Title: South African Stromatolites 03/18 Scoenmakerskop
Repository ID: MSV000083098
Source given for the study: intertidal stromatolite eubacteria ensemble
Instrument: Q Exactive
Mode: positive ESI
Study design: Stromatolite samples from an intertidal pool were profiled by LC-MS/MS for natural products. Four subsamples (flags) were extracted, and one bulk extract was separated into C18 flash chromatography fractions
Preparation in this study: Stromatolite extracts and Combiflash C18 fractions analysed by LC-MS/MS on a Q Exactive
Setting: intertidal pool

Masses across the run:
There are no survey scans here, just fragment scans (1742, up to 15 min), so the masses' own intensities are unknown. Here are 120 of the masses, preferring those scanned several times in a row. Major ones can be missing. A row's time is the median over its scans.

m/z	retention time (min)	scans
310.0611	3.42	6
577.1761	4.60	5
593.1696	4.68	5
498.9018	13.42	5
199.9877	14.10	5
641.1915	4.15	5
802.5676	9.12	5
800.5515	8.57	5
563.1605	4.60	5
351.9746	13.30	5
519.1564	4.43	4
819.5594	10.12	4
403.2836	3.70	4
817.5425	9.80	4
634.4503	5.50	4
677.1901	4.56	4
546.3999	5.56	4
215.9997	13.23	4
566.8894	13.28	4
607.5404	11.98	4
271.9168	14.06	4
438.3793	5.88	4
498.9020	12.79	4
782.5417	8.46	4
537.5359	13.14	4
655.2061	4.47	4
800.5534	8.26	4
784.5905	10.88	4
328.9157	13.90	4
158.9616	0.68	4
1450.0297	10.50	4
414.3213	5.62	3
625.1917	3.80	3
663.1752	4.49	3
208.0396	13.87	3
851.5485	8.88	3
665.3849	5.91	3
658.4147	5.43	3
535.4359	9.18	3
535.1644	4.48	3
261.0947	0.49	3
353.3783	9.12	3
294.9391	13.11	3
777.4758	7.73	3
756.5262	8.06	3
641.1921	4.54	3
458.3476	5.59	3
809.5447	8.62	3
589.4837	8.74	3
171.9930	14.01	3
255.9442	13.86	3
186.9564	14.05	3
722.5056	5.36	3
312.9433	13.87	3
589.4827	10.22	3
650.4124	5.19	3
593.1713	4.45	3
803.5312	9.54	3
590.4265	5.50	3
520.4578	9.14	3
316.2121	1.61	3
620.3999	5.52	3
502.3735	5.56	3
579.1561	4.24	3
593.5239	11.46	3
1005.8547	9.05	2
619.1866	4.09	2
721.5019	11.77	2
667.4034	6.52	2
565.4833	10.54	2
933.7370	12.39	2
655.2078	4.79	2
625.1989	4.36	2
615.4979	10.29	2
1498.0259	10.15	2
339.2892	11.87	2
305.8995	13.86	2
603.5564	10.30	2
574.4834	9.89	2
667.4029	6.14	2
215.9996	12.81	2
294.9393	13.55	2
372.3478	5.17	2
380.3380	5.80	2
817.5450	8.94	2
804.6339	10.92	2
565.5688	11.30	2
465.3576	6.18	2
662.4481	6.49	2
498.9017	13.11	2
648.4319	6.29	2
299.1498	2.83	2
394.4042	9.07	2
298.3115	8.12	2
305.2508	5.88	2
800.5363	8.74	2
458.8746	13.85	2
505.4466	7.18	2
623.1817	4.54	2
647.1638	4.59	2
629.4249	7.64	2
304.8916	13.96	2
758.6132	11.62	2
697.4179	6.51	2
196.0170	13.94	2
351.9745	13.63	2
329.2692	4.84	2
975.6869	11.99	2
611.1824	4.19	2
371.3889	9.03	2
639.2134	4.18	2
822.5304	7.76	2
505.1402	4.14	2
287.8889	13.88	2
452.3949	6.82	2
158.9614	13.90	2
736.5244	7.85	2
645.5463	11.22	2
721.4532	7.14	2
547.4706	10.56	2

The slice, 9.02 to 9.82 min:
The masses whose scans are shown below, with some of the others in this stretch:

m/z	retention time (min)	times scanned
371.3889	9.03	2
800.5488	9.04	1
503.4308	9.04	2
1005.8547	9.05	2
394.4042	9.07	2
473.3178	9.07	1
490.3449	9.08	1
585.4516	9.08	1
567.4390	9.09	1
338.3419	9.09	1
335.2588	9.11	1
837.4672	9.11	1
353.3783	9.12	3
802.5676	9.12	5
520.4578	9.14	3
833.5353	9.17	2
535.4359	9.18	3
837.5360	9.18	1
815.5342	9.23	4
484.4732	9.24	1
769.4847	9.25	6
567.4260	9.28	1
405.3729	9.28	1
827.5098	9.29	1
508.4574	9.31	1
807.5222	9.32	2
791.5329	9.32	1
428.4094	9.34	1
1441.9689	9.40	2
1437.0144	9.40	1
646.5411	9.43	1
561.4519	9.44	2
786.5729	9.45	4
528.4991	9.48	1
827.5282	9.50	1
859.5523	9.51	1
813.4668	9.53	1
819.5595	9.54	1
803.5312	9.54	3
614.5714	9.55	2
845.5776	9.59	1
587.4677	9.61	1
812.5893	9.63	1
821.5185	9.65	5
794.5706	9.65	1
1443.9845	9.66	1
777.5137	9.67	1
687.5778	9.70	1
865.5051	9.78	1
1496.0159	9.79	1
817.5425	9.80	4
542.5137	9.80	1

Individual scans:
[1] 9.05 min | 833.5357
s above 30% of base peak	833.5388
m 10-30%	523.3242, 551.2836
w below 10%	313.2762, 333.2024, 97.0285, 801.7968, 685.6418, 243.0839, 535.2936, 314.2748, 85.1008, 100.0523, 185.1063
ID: Low-mass fragments fit 97.0285 C5H5O2+, 85.1008 C6H13+.

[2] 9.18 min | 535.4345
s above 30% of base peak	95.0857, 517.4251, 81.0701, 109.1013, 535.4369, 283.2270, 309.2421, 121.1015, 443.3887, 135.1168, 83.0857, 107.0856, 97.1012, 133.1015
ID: Tentative composition C33H59O5+.
Peak formulas, by exact mass:
  m/z 81.0701 C6H9+
  m/z 83.0857 C6H11+
  m/z 95.0857 C7H11+
  m/z 97.1012 C7H13+
  m/z 107.0856 C8H11+
  m/z 109.1013 C8H13+
  m/z 121.1015 C9H13+
  m/z 133.1015 C10H13+
  m/z 135.1168 C10H15+
  m/z 283.2270 C17H31O3+
  m/z 309.2421 C19H33O3+
  m/z 443.3887 C30H51O2+ (loss of C3H8O3)
  m/z 517.4251 C33H57O4+ (loss of H2O)
  m/z 535.4369 precursor

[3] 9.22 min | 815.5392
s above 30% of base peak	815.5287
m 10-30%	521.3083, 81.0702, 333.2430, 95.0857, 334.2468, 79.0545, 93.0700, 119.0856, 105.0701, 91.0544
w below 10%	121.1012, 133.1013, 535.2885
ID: Low-mass fragments fit 133.1013 C10H13+, 121.1012 C9H13+, 119.0856 C9H11+, 105.0701 C8H9+, 95.0857 C7H11+, 93.0700 C7H9+, 91.0544 C7H7+, 81.0702 C6H9+, 79.0545 C6H7+. Commonly read as 91.0544 (benzyl or tropylium), though other structures fit.

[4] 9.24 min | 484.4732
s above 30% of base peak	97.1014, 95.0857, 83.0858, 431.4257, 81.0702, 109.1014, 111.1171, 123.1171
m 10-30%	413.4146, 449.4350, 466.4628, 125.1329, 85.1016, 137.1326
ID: Ion formula C30H62NO3+; adduct and structure open. Confidence 0.99. Likely class: Fatty Acyls.
Peak formulas, by exact mass:
  m/z 81.0702 C6H9+
  m/z 83.0858 C6H11+
  m/z 85.1016 C6H13+
  m/z 95.0857 C7H11+
  m/z 97.1014 C7H13+
  m/z 109.1014 C8H13+
  m/z 111.1171 C8H15+
  m/z 123.1171 C9H15+
  m/z 125.1329 C9H17+
  m/z 137.1326 C10H17+
  m/z 413.4146 C30H53+
  m/z 431.4257 C30H55O+ (loss of 2 H2O + NH3)
  m/z 449.4350 C30H57O2+ (loss of H2O + NH3)
  m/z 466.4628 C30H60NO2+ (loss of H2O)

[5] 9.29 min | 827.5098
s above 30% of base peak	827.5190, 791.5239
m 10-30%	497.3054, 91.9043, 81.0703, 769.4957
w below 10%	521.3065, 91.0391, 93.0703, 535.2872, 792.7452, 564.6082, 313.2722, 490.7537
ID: Low-mass fragments fit 93.0703 C7H9+, 91.0391 C3H7O3+, 81.0703 C6H9+.

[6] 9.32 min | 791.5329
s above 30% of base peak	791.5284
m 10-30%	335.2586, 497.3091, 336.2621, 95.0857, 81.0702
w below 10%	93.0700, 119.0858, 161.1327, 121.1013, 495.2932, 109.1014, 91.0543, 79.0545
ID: Low-mass fragments fit 161.1327 C12H17+, 121.1013 C9H13+, 119.0858 C9H11+, 109.1014 C8H13+, 95.0857 C7H11+, 93.0700 C7H9+, 91.0543 C7H7+, 81.0702 C6H9+, 79.0545 C6H7+. Commonly read as 91.0543 (benzyl or tropylium), though other structures fit.

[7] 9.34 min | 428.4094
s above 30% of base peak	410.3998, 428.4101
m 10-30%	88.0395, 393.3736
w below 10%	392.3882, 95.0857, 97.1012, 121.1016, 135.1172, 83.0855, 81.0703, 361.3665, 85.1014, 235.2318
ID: Likely formula C26H53NO3 ([M+H]+, ion C26H54NO3+). Confidence 0.91.
Peak formulas, by exact mass:
  m/z 83.0855 C6H11+
  m/z 88.0395 C3H6NO2+
  m/z 95.0857 C7H11+
  m/z 97.1012 C7H13+
  m/z 121.1016 C9H13+
  m/z 135.1172 C10H15+
  m/z 392.3882 C26H50NO+ (loss of 2 H2O)
  m/z 393.3736 C26H49O2+ (loss of H2O + NH3)
  m/z 410.3998 C26H52NO2+ (loss of H2O)
  m/z 428.4101 precursor

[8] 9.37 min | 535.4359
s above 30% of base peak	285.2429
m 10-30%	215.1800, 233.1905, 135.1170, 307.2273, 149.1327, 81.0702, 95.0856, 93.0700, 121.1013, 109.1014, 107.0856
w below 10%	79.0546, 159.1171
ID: Likely formula C33H58O5 ([M+H]+, ion C33H59O5+). Confidence 0.79.
Peak formulas, by exact mass:
  m/z 79.0546 C6H7+
  m/z 81.0702 C6H9+
  m/z 93.0700 C7H9+
  m/z 95.0856 C7H11+
  m/z 107.0856 C8H11+
  m/z 109.1014 C8H13+
  m/z 121.1013 C9H13+
  m/z 135.1170 C10H15+
  m/z 149.1327 C11H17+
  m/z 159.1171 C12H15+
  m/z 215.1800 C16H23+
  m/z 233.1905 C16H25O+
  m/z 285.2429 C17H33O3+
  m/z 307.2273 C19H31O3+

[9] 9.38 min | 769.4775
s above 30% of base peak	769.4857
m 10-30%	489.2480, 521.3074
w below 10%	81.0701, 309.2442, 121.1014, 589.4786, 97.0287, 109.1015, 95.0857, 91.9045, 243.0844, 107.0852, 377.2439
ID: Low-mass fragments fit 121.1014 C9H13+, 109.1015 C8H13+, 107.0852 C8H11+, 97.0287 C5H5O2+, 95.0857 C7H11+, 81.0701 C6H9+.

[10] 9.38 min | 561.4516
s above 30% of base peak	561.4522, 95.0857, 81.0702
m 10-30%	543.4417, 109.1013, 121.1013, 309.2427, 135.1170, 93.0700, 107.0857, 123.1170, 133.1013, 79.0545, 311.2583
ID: Ion formula C35H61O5+; adduct and structure open. Confidence 0.99.
Peak formulas, by exact mass:
  m/z 79.0545 C6H7+
  m/z 81.0702 C6H9+
  m/z 93.0700 C7H9+
  m/z 95.0857 C7H11+
  m/z 107.0857 C8H11+
  m/z 109.1013 C8H13+
  m/z 121.1013 C9H13+
  m/z 123.1170 C9H15+
  m/z 133.1013 C10H13+
  m/z 135.1170 C10H15+
  m/z 309.2427 C19H33O3+
  m/z 311.2583 C19H35O3+
  m/z 543.4417 C35H59O4+ (loss of H2O)
  m/z 561.4522 precursor

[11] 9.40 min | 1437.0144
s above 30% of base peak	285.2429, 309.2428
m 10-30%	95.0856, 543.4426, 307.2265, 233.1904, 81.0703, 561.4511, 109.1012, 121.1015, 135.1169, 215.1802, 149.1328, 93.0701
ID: Low-mass fragments fit 149.1328 C11H17+, 135.1169 C10H15+, 121.1015 C9H13+, 109.1012 C8H13+, 95.0856 C7H11+, 93.0701 C7H9+, 81.0703 C6H9+.

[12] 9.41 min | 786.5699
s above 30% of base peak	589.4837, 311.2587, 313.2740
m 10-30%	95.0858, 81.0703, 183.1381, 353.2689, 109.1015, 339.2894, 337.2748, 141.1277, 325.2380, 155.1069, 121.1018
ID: Low-mass fragments fit 155.1069 C9H15O2+, 141.1277 C9H17O+, 121.1018 C9H13+, 109.1015 C8H13+, 95.0858 C7H11+, 81.0703 C6H9+.

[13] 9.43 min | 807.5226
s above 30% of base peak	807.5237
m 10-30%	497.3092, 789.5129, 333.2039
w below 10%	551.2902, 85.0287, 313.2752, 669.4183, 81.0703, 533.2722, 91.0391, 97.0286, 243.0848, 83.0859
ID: Tentative composition C43H76NaO12+. Confidence 0.69.
Peak formulas, by exact mass:
  m/z 81.0703 C6H9+
  m/z 83.0859 C6H11+
  m/z 85.0287 C4H5O2+
  m/z 91.0391 C3H7O3+
  m/z 97.0286 C5H5O2+
  m/z 243.0848 C9H16NaO6+
  m/z 313.2752 C19H37O3+
  m/z 333.2039 C18H30NaO4+
  m/z 497.3092 C25H46NaO8+
  m/z 533.2722 C27H42NaO9+
  m/z 669.4183 C34H62NaO11+ (loss of C9H14O)
  m/z 789.5129 C43H74NaO11+ (loss of H2O)
  m/z 807.5237 precursor

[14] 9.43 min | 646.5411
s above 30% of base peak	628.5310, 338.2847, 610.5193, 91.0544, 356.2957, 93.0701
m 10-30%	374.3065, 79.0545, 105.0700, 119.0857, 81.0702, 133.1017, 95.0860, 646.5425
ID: Tentatively the lipid Cer 40:5;O4 (C40H71NO5, [M+H]+). Confidence 0.50.
Peak formulas, by exact mass:
  m/z 79.0545 C6H7+
  m/z 81.0702 C6H9+
  m/z 91.0544 C7H7+
  m/z 93.0701 C7H9+
  m/z 95.0860 C7H11+
  m/z 105.0700 C8H9+
  m/z 119.0857 C9H11+
  m/z 133.1017 C10H13+
  m/z 338.2847 C24H36N+
  m/z 356.2957 C24H38NO+
  m/z 374.3065 C24H40NO2+
  m/z 610.5193 C40H68NO3+ (loss of 2 H2O)
  m/z 628.5310 C40H70NO4+ (loss of H2O)
  m/z 646.5425 precursor

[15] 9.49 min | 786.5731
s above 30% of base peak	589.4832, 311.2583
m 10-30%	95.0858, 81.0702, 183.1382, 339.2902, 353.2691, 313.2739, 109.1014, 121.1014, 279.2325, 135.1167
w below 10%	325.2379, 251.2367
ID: Low-mass fragments fit 135.1167 C10H15+, 121.1014 C9H13+, 109.1014 C8H13+, 95.0858 C7H11+, 81.0702 C6H9+.

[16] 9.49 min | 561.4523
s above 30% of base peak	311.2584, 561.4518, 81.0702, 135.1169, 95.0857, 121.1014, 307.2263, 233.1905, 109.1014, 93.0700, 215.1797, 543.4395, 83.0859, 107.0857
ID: Ion formula C35H61O5+; adduct and structure open. Confidence 0.99.
Peak formulas, by exact mass:
  m/z 81.0702 C6H9+
  m/z 83.0859 C6H11+
  m/z 93.0700 C7H9+
  m/z 95.0857 C7H11+
  m/z 107.0857 C8H11+
  m/z 109.1014 C8H13+
  m/z 121.1014 C9H13+
  m/z 135.1169 C10H15+
  m/z 215.1797 C16H23+
  m/z 233.1905 C16H25O+
  m/z 307.2263 C19H31O3+
  m/z 311.2584 C19H35O3+
  m/z 543.4395 C35H59O4+ (loss of H2O)
  m/z 561.4518 precursor

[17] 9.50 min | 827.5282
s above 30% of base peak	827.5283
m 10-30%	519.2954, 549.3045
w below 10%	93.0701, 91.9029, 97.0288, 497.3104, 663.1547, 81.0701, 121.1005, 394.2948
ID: Tentative composition C46H76NaO11+. Confidence 0.52.
Peak formulas, by exact mass:
  m/z 81.0701 C6H9+
  m/z 93.0701 C7H9+
  m/z 97.0288 C5H5O2+
  m/z 121.1005 C9H13+
  m/z 827.5283 precursor

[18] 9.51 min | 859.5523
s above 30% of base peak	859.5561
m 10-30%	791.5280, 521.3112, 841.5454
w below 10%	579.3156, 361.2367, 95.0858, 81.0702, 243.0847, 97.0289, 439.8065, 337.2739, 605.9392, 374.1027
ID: Low-mass fragments fit 97.0289 C5H5O2+, 95.0858 C7H11+, 81.0702 C6H9+.

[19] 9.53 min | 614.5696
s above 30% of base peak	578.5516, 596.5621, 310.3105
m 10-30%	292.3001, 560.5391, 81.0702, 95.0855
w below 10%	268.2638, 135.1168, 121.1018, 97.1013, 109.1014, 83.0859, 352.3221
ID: Likely formula C37H75NO5 ([M+H]+, ion C37H76NO5+). Confidence 0.93.
Peak formulas, by exact mass:
  m/z 81.0702 C6H9+
  m/z 83.0859 C6H11+
  m/z 95.0855 C7H11+
  m/z 97.1013 C7H13+
  m/z 109.1014 C8H13+
  m/z 121.1018 C9H13+
  m/z 135.1168 C10H15+
  m/z 268.2638 C17H34NO+
  m/z 292.3001 C20H38N+
  m/z 310.3105 C20H40NO+
  m/z 560.5391 C37H70NO2+ (loss of 3 H2O)
  m/z 578.5516 C37H72NO3+ (loss of 2 H2O)
  m/z 596.5621 C37H74NO4+ (loss of H2O)

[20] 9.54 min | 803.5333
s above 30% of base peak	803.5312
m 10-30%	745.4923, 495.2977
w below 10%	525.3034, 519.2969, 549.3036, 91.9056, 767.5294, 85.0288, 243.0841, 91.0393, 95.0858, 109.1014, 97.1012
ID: Low-mass fragments fit 109.1014 C8H13+, 97.1012 C7H13+, 95.0858 C7H11+, 91.0393 C3H7O3+, 85.0288 C4H5O2+.

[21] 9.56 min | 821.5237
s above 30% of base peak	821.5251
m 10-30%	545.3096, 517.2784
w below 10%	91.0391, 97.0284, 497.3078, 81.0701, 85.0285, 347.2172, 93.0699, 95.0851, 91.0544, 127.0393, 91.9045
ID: Low-mass fragments fit 127.0393 C6H7O3+, 97.0284 C5H5O2+, 95.0851 C7H11+, 93.0699 C7H9+, 91.0544 C7H7+, 91.0391 C3H7O3+, 85.0285 C4H5O2+, 81.0701 C6H9+. Commonly read as 91.0544 (benzyl or tropylium), though other structures fit.

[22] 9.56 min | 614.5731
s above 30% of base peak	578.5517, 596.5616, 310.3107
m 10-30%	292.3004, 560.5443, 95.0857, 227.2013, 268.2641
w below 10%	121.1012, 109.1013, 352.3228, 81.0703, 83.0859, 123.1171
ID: Likely formula C37H75NO5 ([M+H]+, ion C37H76NO5+). Confidence 0.94.
Peak formulas, by exact mass:
  m/z 81.0703 C6H9+
  m/z 83.0859 C6H11+
  m/z 95.0857 C7H11+
  m/z 109.1013 C8H13+
  m/z 121.1012 C9H13+
  m/z 123.1171 C9H15+
  m/z 227.2013 C14H27O2+
  m/z 268.2641 C17H34NO+
  m/z 292.3004 C20H38N+
  m/z 310.3107 C20H40NO+
  m/z 578.5517 C37H72NO3+ (loss of 2 H2O)
  m/z 596.5616 C37H74NO4+ (loss of H2O)

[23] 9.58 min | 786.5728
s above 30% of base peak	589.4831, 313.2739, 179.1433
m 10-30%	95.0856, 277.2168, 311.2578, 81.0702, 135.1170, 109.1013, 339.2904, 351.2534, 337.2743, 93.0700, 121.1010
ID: Low-mass fragments fit 135.1170 C10H15+, 121.1010 C9H13+, 109.1013 C8H13+, 95.0856 C7H11+, 93.0700 C7H9+, 81.0702 C6H9+.

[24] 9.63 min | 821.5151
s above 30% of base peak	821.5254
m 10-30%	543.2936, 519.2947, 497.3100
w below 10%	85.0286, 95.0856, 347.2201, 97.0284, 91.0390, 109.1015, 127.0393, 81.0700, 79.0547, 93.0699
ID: Low-mass fragments fit 127.0393 C6H7O3+, 109.1015 C8H13+, 97.0284 C5H5O2+, 95.0856 C7H11+, 93.0699 C7H9+, 91.0390 C3H7O3+, 85.0286 C4H5O2+, 81.0700 C6H9+, 79.0547 C6H7+.

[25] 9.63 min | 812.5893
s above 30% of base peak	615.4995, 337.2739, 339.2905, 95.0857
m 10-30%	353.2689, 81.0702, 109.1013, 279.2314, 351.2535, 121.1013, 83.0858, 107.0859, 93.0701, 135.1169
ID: Low-mass fragments fit 135.1169 C10H15+, 121.1013 C9H13+, 109.1013 C8H13+, 107.0859 C8H11+, 95.0857 C7H11+, 93.0701 C7H9+, 83.0858 C6H11+, 81.0702 C6H9+.

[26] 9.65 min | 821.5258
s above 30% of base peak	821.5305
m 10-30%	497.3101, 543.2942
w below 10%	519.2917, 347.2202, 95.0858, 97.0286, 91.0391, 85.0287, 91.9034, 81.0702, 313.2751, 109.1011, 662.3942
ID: Low-mass fragments fit 109.1011 C8H13+, 97.0286 C5H5O2+, 95.0858 C7H11+, 91.0391 C3H7O3+, 85.0287 C4H5O2+, 81.0702 C6H9+.

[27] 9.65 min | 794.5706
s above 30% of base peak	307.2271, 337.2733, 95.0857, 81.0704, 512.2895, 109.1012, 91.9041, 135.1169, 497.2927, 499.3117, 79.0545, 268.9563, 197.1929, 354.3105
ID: Tentatively the lipid PE 40:4;O (C45H82NO9P, [M+H-H2O]+). Confidence 0.53.
Peak formulas, by exact mass:
  m/z 79.0545 C6H7+
  m/z 81.0704 C6H9+
  m/z 95.0857 C7H11+
  m/z 109.1012 C8H13+
  m/z 135.1169 C10H15+
  m/z 307.2271 C19H31O3+
  m/z 337.2733 C21H37O3+
  m/z 512.2895 C27H45O7P+•

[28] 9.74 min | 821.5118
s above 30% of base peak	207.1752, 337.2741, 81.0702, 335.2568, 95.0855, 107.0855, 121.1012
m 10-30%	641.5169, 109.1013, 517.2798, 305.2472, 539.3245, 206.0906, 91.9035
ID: Low-mass fragments fit 121.1012 C9H13+, 109.1013 C8H13+, 107.0855 C8H11+, 95.0855 C7H11+, 81.0702 C6H9+.

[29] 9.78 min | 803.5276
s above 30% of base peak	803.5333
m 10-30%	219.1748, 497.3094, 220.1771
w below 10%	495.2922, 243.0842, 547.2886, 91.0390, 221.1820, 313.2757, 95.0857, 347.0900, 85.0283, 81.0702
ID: Low-mass fragments fit 95.0857 C7H11+, 91.0390 C3H7O3+, 85.0283 C4H5O2+, 81.0702 C6H9+.

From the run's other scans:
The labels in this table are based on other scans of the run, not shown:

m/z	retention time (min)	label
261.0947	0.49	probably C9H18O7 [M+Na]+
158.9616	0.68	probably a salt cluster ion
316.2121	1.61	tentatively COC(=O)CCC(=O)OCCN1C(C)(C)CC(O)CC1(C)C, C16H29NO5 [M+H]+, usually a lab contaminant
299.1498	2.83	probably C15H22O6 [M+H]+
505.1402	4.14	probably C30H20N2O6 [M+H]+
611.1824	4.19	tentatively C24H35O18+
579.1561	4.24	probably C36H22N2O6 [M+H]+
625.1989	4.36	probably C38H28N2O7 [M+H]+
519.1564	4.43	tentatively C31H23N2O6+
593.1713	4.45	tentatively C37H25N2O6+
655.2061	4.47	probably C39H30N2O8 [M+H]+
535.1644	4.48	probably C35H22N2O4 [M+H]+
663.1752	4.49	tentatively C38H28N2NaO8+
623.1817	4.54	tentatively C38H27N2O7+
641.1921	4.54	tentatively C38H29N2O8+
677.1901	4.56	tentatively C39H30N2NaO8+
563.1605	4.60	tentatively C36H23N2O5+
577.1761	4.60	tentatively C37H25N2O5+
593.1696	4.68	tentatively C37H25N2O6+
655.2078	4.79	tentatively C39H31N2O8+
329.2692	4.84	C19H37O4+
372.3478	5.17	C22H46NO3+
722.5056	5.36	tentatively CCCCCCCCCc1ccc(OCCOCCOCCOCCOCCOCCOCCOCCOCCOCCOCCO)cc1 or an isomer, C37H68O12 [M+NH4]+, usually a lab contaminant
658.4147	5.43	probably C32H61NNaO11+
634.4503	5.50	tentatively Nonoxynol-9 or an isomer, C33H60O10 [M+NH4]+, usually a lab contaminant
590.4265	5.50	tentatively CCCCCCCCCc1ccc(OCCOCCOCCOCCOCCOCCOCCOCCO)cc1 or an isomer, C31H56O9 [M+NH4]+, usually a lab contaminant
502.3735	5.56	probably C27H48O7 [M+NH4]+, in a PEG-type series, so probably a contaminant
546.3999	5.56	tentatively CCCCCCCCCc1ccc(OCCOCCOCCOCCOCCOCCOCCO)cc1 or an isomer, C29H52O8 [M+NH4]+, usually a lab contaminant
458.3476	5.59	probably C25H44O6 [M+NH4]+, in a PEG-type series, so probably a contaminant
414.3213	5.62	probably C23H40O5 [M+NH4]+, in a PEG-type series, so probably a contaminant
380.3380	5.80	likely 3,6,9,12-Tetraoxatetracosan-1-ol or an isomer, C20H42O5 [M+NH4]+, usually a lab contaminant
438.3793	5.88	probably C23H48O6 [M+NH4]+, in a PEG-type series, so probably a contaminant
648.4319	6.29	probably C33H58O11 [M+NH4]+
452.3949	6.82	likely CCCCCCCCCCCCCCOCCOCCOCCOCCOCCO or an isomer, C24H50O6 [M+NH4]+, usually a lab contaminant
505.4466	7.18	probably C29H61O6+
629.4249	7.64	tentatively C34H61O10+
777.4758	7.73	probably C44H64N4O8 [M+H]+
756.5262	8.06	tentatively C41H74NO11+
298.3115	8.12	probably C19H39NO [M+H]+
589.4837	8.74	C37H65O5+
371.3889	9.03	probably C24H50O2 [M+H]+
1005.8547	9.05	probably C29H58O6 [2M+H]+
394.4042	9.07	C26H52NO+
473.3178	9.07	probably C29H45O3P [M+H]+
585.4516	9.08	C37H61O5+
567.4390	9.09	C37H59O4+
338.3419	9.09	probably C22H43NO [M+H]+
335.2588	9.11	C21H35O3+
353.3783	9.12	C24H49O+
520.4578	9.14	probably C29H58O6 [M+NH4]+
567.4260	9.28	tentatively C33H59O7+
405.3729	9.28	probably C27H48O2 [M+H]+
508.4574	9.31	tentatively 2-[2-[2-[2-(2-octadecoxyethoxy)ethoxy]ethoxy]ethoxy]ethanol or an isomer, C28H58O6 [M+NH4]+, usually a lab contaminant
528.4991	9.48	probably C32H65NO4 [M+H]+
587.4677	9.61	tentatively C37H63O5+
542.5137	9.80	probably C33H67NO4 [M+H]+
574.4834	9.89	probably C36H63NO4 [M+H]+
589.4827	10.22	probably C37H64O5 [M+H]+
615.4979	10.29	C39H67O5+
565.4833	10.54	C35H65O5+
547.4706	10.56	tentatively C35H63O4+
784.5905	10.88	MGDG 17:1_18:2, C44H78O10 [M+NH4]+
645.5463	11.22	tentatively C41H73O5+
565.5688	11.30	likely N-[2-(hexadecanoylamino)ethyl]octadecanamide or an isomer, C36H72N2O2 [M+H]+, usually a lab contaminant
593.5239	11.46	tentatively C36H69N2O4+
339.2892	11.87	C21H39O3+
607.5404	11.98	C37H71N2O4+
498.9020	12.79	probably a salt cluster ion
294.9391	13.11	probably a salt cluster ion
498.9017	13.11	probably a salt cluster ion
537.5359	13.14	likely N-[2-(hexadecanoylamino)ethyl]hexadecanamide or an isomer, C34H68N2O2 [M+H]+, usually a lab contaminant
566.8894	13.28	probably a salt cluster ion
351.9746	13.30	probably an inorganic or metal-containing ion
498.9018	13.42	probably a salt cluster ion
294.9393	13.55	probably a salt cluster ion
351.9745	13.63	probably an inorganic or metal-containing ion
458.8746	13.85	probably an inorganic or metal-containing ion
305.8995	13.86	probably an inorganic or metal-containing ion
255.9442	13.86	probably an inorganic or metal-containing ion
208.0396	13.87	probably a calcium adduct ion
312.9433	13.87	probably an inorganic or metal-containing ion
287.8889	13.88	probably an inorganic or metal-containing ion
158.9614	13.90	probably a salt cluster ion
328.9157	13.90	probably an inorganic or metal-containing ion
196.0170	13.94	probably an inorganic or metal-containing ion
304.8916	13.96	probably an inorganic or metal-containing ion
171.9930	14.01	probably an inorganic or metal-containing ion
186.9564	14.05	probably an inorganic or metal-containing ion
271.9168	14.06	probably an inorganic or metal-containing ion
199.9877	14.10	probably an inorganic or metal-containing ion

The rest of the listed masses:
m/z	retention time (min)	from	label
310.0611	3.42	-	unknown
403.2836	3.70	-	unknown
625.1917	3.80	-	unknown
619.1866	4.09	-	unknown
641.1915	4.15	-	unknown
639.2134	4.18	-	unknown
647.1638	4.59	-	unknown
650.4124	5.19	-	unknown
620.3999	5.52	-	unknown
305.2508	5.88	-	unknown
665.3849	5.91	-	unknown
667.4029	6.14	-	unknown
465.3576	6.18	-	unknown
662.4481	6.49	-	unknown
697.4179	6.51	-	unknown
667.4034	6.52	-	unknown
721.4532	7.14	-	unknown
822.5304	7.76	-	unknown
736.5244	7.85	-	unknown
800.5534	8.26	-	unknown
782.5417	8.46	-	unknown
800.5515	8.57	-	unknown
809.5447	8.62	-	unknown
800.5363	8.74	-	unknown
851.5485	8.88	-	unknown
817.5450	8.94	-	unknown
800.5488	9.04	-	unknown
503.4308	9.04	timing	probably [M+H]+ of the molecule that gives 1005.8547 (C29H58O6)
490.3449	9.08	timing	probably [M+NH4]+ of the molecule that gives 473.3178 (C29H45O3P)
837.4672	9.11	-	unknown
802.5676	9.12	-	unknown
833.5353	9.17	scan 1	unknown
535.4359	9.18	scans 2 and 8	probably C33H58O5 [M+H]+
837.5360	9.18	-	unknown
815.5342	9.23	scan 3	unknown
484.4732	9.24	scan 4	C30H62NO3+
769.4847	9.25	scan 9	unknown
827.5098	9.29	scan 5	unknown
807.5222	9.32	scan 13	tentatively C43H76NaO12+
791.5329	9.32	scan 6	unknown
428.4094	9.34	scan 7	probably C26H53NO3 [M+H]+
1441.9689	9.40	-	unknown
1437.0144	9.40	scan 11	unknown
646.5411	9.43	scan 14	tentatively Cer 40:5;O4, C40H71NO5 [M+H]+
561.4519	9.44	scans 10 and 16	C35H61O5+
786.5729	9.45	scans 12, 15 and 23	unknown
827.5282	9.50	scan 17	tentatively C46H76NaO11+
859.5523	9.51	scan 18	unknown
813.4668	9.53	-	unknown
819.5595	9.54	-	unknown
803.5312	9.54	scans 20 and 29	unknown
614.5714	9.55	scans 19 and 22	probably C37H75NO5 [M+H]+
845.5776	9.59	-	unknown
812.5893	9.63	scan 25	unknown
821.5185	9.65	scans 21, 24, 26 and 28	unknown
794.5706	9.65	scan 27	tentatively PE 40:4;O, C45H82NO9P [M+H-H2O]+
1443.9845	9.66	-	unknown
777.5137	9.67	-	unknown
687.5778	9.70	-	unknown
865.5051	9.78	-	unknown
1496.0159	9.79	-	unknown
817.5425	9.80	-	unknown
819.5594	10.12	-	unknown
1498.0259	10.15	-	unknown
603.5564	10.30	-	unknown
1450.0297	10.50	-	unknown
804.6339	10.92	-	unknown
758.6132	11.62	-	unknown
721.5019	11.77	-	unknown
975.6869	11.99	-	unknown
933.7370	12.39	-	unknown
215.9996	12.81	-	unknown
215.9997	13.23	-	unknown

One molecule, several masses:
- At 9.05 min, 2 masses probably come from one molecule, C29H58O6: 1005.8547 [2M+H]+ and 503.4308 [M+H]+.
- At 9.07 min, 2 masses probably come from one molecule, C29H45O3P: 473.3178 [M+H]+ and 490.3449 [M+NH4]+.